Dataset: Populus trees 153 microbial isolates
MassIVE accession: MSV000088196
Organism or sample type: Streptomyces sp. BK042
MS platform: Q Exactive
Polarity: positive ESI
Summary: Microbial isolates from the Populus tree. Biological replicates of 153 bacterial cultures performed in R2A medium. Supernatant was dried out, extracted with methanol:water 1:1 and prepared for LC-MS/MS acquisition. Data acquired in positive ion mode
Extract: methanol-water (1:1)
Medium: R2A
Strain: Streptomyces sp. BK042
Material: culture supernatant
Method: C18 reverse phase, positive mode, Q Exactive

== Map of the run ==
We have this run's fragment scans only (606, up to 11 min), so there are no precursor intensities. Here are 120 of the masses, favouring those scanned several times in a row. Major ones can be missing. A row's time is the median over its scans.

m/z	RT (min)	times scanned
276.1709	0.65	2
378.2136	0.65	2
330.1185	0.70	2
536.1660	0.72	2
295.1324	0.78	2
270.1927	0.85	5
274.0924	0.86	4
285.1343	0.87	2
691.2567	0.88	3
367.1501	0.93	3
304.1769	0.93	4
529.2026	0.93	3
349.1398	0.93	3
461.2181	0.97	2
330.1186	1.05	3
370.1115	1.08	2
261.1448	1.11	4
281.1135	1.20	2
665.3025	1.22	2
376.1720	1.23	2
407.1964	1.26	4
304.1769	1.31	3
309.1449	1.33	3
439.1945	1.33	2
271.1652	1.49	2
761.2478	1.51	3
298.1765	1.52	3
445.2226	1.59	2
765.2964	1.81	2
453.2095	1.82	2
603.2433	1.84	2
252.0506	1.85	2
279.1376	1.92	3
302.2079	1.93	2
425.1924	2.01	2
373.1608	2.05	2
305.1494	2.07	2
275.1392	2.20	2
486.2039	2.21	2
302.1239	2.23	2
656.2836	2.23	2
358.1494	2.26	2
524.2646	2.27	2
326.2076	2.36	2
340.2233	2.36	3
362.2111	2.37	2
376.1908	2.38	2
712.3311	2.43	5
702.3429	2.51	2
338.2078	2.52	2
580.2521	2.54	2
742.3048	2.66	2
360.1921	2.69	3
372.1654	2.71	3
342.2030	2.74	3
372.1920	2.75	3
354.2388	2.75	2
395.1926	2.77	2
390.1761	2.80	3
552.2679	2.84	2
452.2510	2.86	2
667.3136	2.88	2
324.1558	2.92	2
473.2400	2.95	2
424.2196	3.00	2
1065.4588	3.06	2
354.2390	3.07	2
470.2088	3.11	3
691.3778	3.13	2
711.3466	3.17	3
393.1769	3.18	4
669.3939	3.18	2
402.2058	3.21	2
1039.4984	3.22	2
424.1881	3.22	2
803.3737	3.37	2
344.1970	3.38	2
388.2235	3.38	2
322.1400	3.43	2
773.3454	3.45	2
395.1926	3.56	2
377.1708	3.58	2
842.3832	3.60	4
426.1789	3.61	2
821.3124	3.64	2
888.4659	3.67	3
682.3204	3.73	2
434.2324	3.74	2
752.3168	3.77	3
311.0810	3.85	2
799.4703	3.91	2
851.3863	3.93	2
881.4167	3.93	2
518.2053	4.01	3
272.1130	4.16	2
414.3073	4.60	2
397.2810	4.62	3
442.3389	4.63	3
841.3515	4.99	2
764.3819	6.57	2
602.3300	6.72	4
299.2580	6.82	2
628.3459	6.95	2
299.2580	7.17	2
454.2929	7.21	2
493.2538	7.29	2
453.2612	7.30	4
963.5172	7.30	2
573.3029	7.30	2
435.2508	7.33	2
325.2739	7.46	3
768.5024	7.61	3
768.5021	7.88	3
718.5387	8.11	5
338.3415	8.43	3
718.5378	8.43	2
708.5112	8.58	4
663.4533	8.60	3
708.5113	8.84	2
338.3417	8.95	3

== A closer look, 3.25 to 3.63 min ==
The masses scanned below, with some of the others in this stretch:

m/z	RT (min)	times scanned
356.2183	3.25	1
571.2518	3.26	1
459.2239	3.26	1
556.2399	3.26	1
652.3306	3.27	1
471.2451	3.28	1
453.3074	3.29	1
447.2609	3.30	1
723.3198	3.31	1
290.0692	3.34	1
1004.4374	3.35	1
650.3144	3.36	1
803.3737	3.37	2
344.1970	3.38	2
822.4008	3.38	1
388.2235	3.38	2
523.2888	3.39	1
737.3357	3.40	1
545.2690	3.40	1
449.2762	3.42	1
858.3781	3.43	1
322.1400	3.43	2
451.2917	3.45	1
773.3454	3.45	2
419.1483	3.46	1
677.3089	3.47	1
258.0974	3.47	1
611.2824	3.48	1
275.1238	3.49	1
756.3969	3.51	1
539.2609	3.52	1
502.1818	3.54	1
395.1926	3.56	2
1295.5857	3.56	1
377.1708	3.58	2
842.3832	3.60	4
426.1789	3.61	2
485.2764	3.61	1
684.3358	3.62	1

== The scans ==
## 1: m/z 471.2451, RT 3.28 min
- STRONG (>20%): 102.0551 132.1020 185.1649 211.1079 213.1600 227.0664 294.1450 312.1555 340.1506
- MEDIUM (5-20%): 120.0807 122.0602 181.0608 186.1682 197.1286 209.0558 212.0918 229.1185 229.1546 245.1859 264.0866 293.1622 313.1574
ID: Ion formula probably C21H35N4O8+.
Peak assignments: 340.1506 C15H22N3O6+; 312.1555 C14H22N3O5+; 294.1450 C14H20N3O4+; 264.0866 C13H14NO5+; 245.1859 C12H25N2O3+; 229.1546 C11H21N2O3+; 229.1185 C10H17N2O4+; 227.0664 C9H11N2O5+; 213.1600 C11H21N2O2+; 212.0918 C10H14NO4+; 211.1079 C10H15N2O3+; 209.0558 C9H9N2O4+; 197.1286 C10H17N2O2+; 185.1649 C10H21N2O+; 181.0608 C8H9N2O3+; 132.1020 C6H14NO2+; 122.0602 C7H8NO+; 120.0807 C8H10N+; 102.0551 C4H8NO2+

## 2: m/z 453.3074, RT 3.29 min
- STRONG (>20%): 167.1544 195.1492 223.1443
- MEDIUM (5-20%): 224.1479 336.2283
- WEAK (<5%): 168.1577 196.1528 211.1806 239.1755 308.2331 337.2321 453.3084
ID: C23H41N4O5+; most likely C23H40N4O5 as [M+H]+. No structure assigned.
Peak assignments: 453.3084 C23H41N4O5+ (precursor); 336.2283 C18H30N3O3+; 223.1443 C12H19N2O2+; 195.1492 C11H19N2O+; 167.1544 C10H19N2+

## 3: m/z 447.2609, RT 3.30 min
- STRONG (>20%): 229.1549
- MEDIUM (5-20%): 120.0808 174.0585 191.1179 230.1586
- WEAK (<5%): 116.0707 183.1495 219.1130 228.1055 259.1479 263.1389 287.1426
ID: Ion formula probably C23H35N4O5+. This scan alone may not settle the call.
Peak assignments: 287.1426 C21H19O+; 229.1549 C11H21N2O3+; 191.1179 C11H15N2O+; 120.0808 C8H10N+

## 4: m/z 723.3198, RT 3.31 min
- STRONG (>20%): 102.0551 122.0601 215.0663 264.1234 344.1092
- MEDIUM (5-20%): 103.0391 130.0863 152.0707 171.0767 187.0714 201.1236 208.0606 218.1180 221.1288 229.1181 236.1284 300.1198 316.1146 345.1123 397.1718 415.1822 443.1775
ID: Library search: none. Ranked ion formulas (unconfirmed): C31H51N2O17+ 0.11. By mass alone: 171.0767 C7H11N2O3+, 152.0707 C8H10NO2+, 130.0863 C6H12NO2+, 122.0601 C7H8NO+, 103.0391 C4H7O3+, 102.0551 C4H8NO2+.

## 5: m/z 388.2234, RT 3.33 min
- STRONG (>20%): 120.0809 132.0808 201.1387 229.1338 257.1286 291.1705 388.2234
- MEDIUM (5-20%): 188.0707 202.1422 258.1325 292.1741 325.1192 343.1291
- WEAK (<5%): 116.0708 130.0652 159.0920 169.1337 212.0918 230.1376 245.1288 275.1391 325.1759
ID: C21H30N3O4+; most likely C21H29N3O4 as [M+H]+. No structure assigned.
Peak assignments: 388.2234 C21H30N3O4+ (precursor); 291.1705 C16H23N2O3+ loss of C5H7NO; 257.1286 C15H17N2O2+; 229.1338 C14H17N2O+; 201.1387 C13H17N2+; 188.0707 C11H10NO2+; 132.0808 C9H10N+; 120.0809 C8H10N+

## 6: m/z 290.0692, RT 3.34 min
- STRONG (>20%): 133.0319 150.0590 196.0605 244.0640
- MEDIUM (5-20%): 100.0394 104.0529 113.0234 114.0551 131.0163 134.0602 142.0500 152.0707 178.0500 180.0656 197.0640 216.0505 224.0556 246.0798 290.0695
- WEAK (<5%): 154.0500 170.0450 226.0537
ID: C11H16NO6S+; most likely C11H15NO6S as [M+H]+. No structure assigned.
Peak assignments: 290.0695 C11H16NO6S+ (precursor); 246.0798 C10H16NO4S+ loss of CO2; 244.0640 C10H14NO4S+ loss of CH2O2; 226.0537 C10H12NO3S+ loss of CH2O2 + H2O; 224.0556 C10H10NO5+; 216.0505 C8H10NO6+ loss of C3H6S; 196.0605 C9H10NO4+ loss of C2H6O2S; 180.0656 C9H10NO3+; 178.0500 C9H8NO3+; 170.0450 C7H8NO4+; 154.0500 C7H8NO3+; 152.0707 C8H10NO2+; 150.0590 C5H12NO2S+; 142.0500 C6H8NO3+; 134.0602 C8H8NO+; 133.0319 C5H9O2S+; 131.0163 C5H7O2S+; 114.0551 C5H8NO2+; 113.0234 C5H5O3+; 104.0529 C4H10NS+; 100.0394 C4H6NO2+

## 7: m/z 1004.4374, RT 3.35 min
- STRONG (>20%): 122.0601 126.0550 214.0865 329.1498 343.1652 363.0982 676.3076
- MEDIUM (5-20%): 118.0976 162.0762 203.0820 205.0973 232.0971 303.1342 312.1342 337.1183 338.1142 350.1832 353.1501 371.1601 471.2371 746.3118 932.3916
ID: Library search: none. Formula: undetermined. By mass alone: 162.0762 C6H12NO4+, 126.0550 C6H8NO2+, 122.0601 C7H8NO+, 118.0976 C4H12N3O+.

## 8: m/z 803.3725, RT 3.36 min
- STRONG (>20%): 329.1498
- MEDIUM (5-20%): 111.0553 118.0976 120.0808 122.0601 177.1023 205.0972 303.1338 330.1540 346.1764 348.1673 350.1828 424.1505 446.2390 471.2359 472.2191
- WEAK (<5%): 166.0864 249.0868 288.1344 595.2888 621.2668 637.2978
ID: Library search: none. Formula: undetermined. By mass alone: 122.0601 C7H8NO+, 120.0808 C8H10N+, 118.0976 C4H12N3O+, 111.0553 C5H7N2O+.

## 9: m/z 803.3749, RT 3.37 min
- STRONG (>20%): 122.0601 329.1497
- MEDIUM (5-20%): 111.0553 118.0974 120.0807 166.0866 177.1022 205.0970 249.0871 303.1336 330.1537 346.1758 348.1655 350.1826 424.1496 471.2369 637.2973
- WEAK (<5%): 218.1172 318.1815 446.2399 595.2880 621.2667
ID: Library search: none. Formula: undetermined. By mass alone: 166.0866 C9H12NO2+, 122.0601 C7H8NO+, 120.0807 C8H10N+, 118.0974 C4H12N3O+, 111.0553 C5H7N2O+.

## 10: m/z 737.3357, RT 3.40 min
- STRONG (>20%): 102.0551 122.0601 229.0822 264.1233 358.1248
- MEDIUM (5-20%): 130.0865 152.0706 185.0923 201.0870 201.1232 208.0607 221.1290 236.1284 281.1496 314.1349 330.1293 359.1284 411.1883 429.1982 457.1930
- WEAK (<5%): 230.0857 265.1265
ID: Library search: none. Formula: undetermined. By mass alone: 152.0706 C8H10NO2+, 130.0865 C6H12NO2+, 122.0601 C7H8NO+, 102.0551 C4H8NO2+.

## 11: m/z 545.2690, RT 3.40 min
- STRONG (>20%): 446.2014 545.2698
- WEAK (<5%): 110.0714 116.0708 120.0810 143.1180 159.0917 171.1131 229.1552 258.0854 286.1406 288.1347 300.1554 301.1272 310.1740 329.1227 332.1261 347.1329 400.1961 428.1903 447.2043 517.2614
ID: Ion formula probably C24H38N6NaO7+.
Candidates for C24H38N6O7 [M+Na]+, with the chance of each: 15% CC(N)C(=O)NC(C)C(=O)NC(Cc1ccc(O)cc1)C(=O)NC(C)C(=O)NC(CCCCN)C(=O)O; 85% other
Peak assignments: 545.2698 C24H38N6NaO7+ (precursor); 446.2014 C19H29N5NaO6+ loss of C5H9NO; 428.1903 C19H27N5NaO5+; 400.1961 C18H27N5NaO4+; 347.1329 C14H20N4NaO5+; 310.1740 C13H25N3NaO4+; 288.1347 C15H18N3O3+; 258.0854 C11H13N3NaO3+; 171.1131 C8H15N2O2+; 143.1180 C7H15N2O+; 120.0810 C8H10N+

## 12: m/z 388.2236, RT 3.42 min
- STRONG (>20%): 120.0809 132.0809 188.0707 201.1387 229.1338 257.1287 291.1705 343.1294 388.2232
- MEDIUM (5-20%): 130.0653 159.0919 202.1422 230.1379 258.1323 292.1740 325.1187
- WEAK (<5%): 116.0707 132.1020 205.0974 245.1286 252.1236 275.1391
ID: C21H30N3O4+; most likely C21H29N3O4 as [M+H]+. No structure assigned. Class: Carboxylic acids and derivatives.
Peak assignments: 388.2232 C21H30N3O4+ (precursor); 291.1705 C16H23N2O3+ loss of C5H7NO; 257.1287 C15H17N2O2+; 229.1338 C14H17N2O+; 201.1387 C13H17N2+; 188.0707 C11H10NO2+; 159.0919 C10H11N2+; 132.0809 C9H10N+; 130.0653 C9H8N+; 120.0809 C8H10N+

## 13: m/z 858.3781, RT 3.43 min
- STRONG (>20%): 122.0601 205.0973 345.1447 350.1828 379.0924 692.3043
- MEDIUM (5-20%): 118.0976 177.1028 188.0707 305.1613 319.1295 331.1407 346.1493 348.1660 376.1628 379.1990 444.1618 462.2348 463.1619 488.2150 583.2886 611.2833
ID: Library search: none. Formula: undetermined. By mass alone: 122.0601 C7H8NO+, 118.0976 C4H12N3O+.

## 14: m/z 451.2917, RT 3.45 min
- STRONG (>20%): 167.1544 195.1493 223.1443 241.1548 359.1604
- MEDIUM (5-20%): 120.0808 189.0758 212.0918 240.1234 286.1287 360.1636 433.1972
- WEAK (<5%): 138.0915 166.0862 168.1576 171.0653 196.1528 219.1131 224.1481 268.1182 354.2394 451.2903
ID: Ion formula probably C23H39N4O5+.
Peak assignments: 451.2903 C23H39N4O5+ (precursor); 241.1548 C12H21N2O3+; 240.1234 C12H18NO4+; 223.1443 C12H19N2O2+; 212.0918 C10H14NO4+; 195.1493 C11H19N2O+; 189.0758 C8H13O5+; 171.0653 C8H11O4+; 167.1544 C10H19N2+; 120.0808 C8H10N+

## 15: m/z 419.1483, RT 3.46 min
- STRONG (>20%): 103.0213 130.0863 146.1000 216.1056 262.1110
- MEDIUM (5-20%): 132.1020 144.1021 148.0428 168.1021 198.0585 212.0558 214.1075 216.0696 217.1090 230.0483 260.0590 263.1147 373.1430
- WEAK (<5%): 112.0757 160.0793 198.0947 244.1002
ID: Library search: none. Ranked ion formulas (unconfirmed): C17H27N2O8S+ 0.84. Top candidate: [M+H]+ of C17H26N2O8S. Under C17H27N2O8S+: assigned ions: 373.1430 C16H25N2O6S+, 262.1110 C11H20NO4S+, 260.0590 C10H14NO5S+, 244.1002 C11H18NO3S+, 230.0483 C9H12NO4S+, 216.1056 C10H18NO2S+, 216.0696 C9H14NO3S+, 214.1075 C10H16NO4+, 212.0558 C9H10NO5+, 198.0947 C10H16NOS+, 198.0585 C9H12NO2S+, 168.1021 C9H14NO2+, 148.0428 C5H10NO2S+, 146.1000 C7H16NS+, 144.1021 C7H14NO2+, 132.1020 C6H14NO2+, 130.0863 C6H12NO2+, 103.0213 C4H7OS+. Precursor loses CH2O2 to 373.1430.

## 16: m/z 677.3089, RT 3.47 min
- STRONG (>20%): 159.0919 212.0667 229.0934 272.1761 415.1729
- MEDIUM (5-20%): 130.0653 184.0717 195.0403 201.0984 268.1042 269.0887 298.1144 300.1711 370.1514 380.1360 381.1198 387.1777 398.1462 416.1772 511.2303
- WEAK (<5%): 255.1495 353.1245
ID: Ion formula probably C38H41N6O6+.
Peak assignments: 511.2303 C25H31N6O6+; 415.1729 C19H23N6O5+; 398.1462 C19H20N5O5+; 387.1777 C18H23N6O4+; 381.1198 C19H17N4O5+; 380.1360 C19H18N5O4+; 370.1514 C18H20N5O4+; 300.1711 C17H22N3O2+; 298.1144 C11H16N5O5+; 272.1761 C16H22N3O+; 269.0887 C10H13N4O5+; 268.1042 C10H14N5O4+; 255.1495 C16H19N2O+; 229.0934 C8H13N4O4+; 212.0667 C8H10N3O4+; 201.0984 C7H13N4O3+; 195.0403 C8H7N2O4+; 184.0717 C7H10N3O3+; 159.0919 C10H11N2+; 130.0653 C9H8N+

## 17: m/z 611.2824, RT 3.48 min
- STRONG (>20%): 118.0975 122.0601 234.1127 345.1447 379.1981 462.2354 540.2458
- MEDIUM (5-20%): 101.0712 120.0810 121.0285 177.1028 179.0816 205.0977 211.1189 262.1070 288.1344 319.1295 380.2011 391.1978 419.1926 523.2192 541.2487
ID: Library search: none. Ranked ion formulas (unconfirmed): C30H39N6O8+ 0.36. By mass alone: 122.0601 C7H8NO+, 120.0810 C8H10N+, 118.0975 C4H12N3O+, 101.0712 C4H9N2O+.

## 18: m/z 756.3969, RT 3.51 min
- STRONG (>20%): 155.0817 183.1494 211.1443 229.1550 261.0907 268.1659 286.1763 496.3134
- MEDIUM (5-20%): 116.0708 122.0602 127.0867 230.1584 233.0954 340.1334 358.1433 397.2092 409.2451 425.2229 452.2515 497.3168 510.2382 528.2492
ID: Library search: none. Formula: undetermined. By mass alone: 155.0817 C7H11N2O2+, 127.0867 C6H11N2O+, 122.0602 C7H8NO+, 116.0708 C5H10NO2+.

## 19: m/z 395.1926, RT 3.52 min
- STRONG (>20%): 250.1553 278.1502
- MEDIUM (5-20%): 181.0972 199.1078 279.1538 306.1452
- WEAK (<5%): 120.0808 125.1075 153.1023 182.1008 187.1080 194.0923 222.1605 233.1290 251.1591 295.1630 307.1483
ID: C18H27N4O6+; most likely C18H26N4O6 as [M+H]+. No structure assigned.
Peak assignments: 306.1452 C15H20N3O4+ loss of C3H7NO2; 278.1502 C14H20N3O3+; 250.1553 C13H20N3O2+; 222.1605 C12H20N3O+; 199.1078 C9H15N2O3+; 181.0972 C9H13N2O2+

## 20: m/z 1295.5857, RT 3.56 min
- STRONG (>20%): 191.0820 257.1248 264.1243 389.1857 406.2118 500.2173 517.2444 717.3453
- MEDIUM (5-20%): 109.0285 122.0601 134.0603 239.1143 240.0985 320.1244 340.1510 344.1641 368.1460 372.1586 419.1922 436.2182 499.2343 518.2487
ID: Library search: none. Formula: undetermined. By mass alone: 122.0601 C7H8NO+, 109.0285 C6H5O2+.

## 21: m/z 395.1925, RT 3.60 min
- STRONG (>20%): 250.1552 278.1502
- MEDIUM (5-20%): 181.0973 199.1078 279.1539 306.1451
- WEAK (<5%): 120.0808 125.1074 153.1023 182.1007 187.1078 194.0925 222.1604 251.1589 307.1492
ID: C18H27N4O6+; most likely C18H26N4O6 as [M+H]+. No structure assigned.
Peak assignments: 306.1451 C15H20N3O4+ loss of C3H7NO2; 278.1502 C14H20N3O3+; 250.1552 C13H20N3O2+; 222.1604 C12H20N3O+; 199.1078 C9H15N2O3+; 181.0973 C9H13N2O2+

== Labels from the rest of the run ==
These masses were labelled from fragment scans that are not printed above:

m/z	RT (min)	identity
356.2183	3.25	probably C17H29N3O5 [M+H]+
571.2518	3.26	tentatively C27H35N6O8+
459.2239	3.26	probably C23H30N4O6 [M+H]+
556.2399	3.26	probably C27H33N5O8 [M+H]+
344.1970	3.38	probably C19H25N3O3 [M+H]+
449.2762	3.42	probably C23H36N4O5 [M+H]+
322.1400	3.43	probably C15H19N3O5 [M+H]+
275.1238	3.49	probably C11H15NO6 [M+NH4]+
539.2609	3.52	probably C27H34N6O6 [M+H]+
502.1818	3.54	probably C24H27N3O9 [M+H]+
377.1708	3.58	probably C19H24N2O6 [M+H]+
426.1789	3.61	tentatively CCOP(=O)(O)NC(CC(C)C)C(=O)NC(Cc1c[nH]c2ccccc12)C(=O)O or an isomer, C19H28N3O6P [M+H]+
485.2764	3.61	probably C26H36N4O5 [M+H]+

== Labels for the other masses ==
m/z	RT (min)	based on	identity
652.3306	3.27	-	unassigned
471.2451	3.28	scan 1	tentatively C21H35N4O8+
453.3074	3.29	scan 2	probably C23H40N4O5 [M+H]+
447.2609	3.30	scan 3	tentatively C23H35N4O5+
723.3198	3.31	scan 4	unassigned
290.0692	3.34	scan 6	probably C11H15NO6S [M+H]+
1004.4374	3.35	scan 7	unassigned
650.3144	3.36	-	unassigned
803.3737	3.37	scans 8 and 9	unassigned
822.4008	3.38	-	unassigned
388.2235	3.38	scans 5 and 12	probably C21H29N3O4 [M+H]+
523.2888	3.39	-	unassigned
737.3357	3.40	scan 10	unassigned
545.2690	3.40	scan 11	tentatively C24H38N6NaO7+
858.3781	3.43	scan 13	unassigned
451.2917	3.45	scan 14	tentatively C23H39N4O5+
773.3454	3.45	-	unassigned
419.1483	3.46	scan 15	unassigned
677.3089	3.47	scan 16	tentatively C38H41N6O6+
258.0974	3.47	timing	probably [M+H]+ of the molecule that gives 275.1238 (C11H15NO6)
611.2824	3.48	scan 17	unassigned
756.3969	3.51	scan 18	unassigned
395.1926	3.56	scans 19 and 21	probably C18H26N4O6 [M+H]+
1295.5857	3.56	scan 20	unassigned
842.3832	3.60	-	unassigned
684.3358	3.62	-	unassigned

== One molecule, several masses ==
- At 3.49 min, 2 masses probably come from one molecule, C11H15NO6: 275.1238 [M+NH4]+ and 258.0974 [M+H]+.